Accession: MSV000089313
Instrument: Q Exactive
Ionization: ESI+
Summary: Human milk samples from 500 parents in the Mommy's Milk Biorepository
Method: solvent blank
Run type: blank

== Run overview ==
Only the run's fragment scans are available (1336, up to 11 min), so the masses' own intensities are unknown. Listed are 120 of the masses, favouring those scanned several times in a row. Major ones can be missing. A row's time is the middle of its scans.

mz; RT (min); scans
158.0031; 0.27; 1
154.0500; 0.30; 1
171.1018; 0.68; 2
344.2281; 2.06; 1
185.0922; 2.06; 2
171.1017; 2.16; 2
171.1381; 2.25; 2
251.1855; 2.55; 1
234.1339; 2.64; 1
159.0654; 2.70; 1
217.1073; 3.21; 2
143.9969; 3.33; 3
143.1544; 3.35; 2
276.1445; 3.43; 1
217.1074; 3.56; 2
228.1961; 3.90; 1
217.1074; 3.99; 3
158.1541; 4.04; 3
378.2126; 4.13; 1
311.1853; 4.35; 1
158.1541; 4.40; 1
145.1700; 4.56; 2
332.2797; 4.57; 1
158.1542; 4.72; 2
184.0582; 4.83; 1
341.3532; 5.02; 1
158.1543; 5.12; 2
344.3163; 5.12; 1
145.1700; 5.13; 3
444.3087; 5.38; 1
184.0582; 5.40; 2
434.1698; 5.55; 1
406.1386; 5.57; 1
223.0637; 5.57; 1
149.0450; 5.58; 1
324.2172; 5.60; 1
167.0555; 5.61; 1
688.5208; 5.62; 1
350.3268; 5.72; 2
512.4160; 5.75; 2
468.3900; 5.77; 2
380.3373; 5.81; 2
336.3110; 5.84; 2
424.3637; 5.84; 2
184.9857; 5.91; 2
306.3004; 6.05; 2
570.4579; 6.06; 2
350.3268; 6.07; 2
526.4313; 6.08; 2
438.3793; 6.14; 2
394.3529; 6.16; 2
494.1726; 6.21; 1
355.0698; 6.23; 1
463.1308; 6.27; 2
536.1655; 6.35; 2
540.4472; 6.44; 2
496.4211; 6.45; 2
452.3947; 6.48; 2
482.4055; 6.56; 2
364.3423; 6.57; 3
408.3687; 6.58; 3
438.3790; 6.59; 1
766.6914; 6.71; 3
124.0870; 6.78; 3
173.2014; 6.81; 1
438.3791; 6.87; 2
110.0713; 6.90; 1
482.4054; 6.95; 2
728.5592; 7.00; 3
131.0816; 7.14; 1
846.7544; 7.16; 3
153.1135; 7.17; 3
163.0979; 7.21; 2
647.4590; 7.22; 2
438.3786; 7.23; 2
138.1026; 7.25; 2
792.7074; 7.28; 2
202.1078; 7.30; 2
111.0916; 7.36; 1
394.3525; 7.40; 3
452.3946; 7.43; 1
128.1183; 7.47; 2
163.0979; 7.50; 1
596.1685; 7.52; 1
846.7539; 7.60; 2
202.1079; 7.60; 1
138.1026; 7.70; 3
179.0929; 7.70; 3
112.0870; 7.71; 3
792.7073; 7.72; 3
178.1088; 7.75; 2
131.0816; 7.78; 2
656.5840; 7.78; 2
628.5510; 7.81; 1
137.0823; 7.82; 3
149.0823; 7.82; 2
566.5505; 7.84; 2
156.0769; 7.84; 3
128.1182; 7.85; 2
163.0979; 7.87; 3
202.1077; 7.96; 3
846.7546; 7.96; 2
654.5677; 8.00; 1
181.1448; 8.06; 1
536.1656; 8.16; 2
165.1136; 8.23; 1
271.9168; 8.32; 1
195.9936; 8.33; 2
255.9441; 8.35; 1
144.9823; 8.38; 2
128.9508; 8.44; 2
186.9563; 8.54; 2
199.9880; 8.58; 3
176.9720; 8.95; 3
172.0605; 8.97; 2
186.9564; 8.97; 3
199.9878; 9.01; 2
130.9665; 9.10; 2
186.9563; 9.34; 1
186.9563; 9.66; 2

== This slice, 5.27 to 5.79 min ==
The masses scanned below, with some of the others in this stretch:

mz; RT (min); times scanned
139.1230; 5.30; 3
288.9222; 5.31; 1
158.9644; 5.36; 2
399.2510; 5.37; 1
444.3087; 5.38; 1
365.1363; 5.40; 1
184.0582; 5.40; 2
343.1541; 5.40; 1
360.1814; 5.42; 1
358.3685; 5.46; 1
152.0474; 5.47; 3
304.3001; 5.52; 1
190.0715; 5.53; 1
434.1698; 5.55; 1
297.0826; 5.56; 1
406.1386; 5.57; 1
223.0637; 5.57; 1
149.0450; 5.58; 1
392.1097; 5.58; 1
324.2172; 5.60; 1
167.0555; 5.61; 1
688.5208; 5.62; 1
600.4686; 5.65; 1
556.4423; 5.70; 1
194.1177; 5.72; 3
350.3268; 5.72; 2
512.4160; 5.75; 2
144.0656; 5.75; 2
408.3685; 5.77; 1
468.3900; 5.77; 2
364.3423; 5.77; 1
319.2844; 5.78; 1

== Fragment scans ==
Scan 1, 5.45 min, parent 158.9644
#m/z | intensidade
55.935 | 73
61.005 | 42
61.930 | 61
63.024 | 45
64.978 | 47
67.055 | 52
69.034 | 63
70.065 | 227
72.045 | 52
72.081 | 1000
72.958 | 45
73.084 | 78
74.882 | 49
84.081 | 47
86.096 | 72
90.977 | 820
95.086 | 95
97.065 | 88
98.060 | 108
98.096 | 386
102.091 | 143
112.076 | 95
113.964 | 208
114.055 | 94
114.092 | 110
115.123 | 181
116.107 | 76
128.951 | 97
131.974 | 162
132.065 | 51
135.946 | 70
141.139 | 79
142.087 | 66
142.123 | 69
Likely salt cluster ion. This scan alone may not settle the call.

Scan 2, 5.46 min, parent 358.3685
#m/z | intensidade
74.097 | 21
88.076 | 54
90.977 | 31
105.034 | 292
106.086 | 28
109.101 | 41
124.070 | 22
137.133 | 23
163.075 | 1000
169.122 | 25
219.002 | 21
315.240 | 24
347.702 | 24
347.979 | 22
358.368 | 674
The ion is C22H48NO2+.

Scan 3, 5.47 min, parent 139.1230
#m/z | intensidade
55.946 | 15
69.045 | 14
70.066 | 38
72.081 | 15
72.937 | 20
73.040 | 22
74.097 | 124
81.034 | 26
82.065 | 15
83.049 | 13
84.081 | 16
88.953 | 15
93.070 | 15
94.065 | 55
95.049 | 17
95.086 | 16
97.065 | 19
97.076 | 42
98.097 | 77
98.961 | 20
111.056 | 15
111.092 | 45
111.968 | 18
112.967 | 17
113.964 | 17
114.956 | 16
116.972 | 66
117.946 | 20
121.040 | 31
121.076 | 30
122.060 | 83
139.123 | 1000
Fragment formulas: 111.092 C6H11N2+, 98.097 C6H12N+, 97.076 C5H9N2+, 94.065 C6H8N+, 74.097 C4H12N+, 70.066 C4H8N+. Ion formula probably C8H15N2+.

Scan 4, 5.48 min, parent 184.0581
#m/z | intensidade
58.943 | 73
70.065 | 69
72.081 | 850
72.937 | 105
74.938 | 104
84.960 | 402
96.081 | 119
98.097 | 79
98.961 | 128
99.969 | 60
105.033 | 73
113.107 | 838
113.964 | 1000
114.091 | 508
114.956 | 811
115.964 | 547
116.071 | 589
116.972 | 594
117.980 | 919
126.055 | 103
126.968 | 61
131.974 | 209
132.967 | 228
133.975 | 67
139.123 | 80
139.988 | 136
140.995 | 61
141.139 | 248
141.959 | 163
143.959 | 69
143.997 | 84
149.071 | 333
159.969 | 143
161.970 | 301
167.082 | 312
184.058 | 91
Assigned ions: 126.055 C6H8NO2+, 116.071 C5H10NO2+, 72.081 C4H10N+. Ion formula probably C6H11NNaO4+. Much of the strong signal is not assigned to this ion.

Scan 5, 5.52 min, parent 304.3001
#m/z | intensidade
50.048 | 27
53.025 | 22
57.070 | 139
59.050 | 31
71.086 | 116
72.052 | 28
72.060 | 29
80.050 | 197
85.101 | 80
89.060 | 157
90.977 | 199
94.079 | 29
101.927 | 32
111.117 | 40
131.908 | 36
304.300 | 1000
Peaks explained: 111.117 C8H15+, 85.101 C6H13+, 80.050 C5H6N+, 71.086 C5H11+, 57.070 C4H9+. The ion is C21H38N+.

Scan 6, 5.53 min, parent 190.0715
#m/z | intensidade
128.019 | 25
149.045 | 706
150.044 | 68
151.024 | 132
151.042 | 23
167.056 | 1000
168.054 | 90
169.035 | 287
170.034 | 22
Likely siloxane background ion.

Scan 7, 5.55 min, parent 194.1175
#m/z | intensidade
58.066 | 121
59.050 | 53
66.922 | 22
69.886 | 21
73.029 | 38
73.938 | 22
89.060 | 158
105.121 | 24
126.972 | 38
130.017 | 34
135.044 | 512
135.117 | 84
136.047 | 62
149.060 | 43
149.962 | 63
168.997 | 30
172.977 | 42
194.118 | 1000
Peaks explained: 149.060 C9H9O2+, 135.117 C10H15+, 135.044 C8H7O2+, 73.029 C3H5O2+, 59.050 C3H7O+, 58.066 C3H8N+. Ion formula probably C11H16NO2+.
Ranked candidates for C11H16NO2 [M]+: (3-carboxyphenyl)methyl-trimethylazanium, C[N+](C)(C)Cc1cccc(C(=O)O)c1: 0.42; (4-carboxyphenyl)methyl-trimethylazanium, C[N+](C)(C)Cc1ccc(C(=O)O)cc1: 0.05; not listed: 0.53

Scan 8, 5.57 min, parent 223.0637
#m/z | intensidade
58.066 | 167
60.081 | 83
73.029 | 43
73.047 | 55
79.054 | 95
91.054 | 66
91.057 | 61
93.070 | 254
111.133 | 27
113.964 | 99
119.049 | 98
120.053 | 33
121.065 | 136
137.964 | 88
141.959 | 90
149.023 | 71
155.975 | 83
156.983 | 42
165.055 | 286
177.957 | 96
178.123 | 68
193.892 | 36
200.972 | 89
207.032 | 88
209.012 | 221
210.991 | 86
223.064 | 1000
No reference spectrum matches. No confident formula. Low-mass fragments fit 93.070 C7H9+, 91.054 C7H7+, 79.054 C6H7+, 73.029 C3H5O2+, 58.066 C3H8N+.

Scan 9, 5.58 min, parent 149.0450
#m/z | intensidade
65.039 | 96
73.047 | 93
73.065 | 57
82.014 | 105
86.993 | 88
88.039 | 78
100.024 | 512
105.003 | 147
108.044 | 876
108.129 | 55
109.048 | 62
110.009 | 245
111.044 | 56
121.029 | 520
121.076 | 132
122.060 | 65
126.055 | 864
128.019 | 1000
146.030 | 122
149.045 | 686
Ion formula probably C6H5N4O+. Another ion of the same compound would help confirm this.

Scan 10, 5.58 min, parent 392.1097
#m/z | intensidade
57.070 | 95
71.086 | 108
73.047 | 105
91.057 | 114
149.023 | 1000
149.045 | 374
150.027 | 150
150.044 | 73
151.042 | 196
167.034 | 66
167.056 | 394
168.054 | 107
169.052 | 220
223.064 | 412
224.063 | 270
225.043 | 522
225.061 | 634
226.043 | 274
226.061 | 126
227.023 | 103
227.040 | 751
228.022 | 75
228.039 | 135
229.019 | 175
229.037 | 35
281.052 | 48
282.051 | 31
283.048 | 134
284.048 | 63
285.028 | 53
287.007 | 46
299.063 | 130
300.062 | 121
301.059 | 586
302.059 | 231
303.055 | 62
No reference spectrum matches. No confident formula. Low-mass fragments fit 71.086 C5H11+, 57.070 C4H9+.

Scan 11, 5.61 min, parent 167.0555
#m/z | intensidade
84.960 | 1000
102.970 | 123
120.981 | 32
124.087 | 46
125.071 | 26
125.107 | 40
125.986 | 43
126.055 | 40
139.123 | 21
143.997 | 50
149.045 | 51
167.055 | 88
Ion C6H7N4O2+, likely [M+H]+ of C6H6N4O2; structure open. Much of the strong signal is not assigned to this ion.

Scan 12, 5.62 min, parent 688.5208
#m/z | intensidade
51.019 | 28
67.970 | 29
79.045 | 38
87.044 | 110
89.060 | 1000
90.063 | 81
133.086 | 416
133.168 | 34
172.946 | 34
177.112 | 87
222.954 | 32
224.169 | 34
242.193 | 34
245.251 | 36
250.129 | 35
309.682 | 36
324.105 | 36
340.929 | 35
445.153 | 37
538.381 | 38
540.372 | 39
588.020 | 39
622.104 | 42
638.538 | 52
Ion C34H74NO12+, likely [M+NH4]+ of C34H70O12; structure open. Class: Organooxygen compounds. This scan alone may not settle the call.
Ranked candidates for C34H70O12 [M+NH4]+: CCCCCCCCCCCCOCCOCCOCCOCCOCCOCCOCCOCCOCCOCCOCCO: 0.36; not listed: 0.64

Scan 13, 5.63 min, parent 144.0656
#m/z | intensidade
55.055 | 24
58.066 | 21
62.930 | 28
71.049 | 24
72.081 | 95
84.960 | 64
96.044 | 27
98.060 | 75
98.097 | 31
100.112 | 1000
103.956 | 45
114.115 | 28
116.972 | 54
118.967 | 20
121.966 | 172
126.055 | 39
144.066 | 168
Ion formula probably C6H10NO3+. Another ion of the same compound would help confirm this. Much of the strong signal is not assigned to this ion.

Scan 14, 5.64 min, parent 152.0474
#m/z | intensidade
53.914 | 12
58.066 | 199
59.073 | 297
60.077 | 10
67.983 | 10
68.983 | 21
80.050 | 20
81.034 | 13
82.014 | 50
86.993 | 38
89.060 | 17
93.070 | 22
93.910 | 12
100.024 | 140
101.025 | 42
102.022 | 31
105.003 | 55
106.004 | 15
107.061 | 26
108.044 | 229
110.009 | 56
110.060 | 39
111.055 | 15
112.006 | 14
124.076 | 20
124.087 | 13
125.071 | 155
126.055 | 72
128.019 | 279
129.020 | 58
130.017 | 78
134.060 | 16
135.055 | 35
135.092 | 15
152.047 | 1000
Ion formula probably C6H11KNO+. Another ion of the same compound would help confirm this.

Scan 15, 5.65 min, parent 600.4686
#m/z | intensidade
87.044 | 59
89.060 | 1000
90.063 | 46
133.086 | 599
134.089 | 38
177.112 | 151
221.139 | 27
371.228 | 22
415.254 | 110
[M+NH4]+ of C30H62O10; probably Polidocanol, CCCCCCCCCCCCOCCOCCOCCOCCOCCOCCOCCOCCOCCO or a near isomer. Class: Organooxygen compounds.

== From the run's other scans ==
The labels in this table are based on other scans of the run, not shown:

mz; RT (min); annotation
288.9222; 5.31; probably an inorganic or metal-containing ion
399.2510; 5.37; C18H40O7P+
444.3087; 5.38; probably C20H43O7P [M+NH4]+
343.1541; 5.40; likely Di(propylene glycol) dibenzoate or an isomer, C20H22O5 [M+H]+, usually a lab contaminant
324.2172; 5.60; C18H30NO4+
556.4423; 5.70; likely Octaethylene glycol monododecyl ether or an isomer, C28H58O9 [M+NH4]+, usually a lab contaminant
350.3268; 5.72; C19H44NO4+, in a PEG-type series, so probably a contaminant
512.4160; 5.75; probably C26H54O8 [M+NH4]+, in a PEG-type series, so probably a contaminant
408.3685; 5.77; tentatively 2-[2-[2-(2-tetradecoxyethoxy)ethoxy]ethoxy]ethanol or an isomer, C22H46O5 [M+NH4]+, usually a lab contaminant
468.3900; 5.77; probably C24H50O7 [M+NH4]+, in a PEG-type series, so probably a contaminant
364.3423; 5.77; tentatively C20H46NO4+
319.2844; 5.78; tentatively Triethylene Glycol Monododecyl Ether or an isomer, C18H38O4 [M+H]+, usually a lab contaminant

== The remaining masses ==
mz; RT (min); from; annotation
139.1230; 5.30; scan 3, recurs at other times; tentatively C8H15N2+ (perhaps background, or a peak's tail)
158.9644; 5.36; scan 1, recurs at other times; probably a salt cluster ion (perhaps background, or a peak's tail)
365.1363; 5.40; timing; probably [M+Na]+ of the molecule that gives 343.1541 (likely Di(propylene glycol) dibenzoate or an isomer), usually a lab contaminant
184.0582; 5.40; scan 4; tentatively C6H11NNaO4+ (the spectrum may be mixed)
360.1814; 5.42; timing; probably [M+NH4]+ of the molecule that gives 343.1541 (likely Di(propylene glycol) dibenzoate or an isomer), usually a lab contaminant
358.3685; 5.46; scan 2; probably C22H48NO2+
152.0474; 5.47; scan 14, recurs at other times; tentatively C6H11KNO+ (perhaps background, or a peak's tail)
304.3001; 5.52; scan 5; C21H38N+
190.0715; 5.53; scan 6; probably a siloxane background ion
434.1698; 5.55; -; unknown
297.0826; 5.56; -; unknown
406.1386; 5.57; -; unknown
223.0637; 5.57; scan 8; unknown
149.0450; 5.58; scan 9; tentatively C6H5N4O+
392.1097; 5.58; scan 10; unknown
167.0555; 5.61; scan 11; probably C6H6N4O2 [M+H]+ (the spectrum may be mixed)
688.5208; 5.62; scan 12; probably C34H70O12 [M+NH4]+
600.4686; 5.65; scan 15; likely Polidocanol or an isomer, C30H62O10 [M+NH4]+, usually a lab contaminant
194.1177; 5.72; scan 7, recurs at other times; tentatively C11H16NO2+ (perhaps background, or a peak's tail)
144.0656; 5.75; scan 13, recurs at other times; tentatively C6H10NO3+ (the spectrum may be mixed) (perhaps background, or a peak's tail)

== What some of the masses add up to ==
- At 5.40 min, 3 masses probably come from one molecule, likely Di(propylene glycol) dibenzoate or an isomer (C20H22O5), usually a lab contaminant: 343.1541 [M+H]+, 365.1363 [M+Na]+ and 360.1814 [M+NH4]+.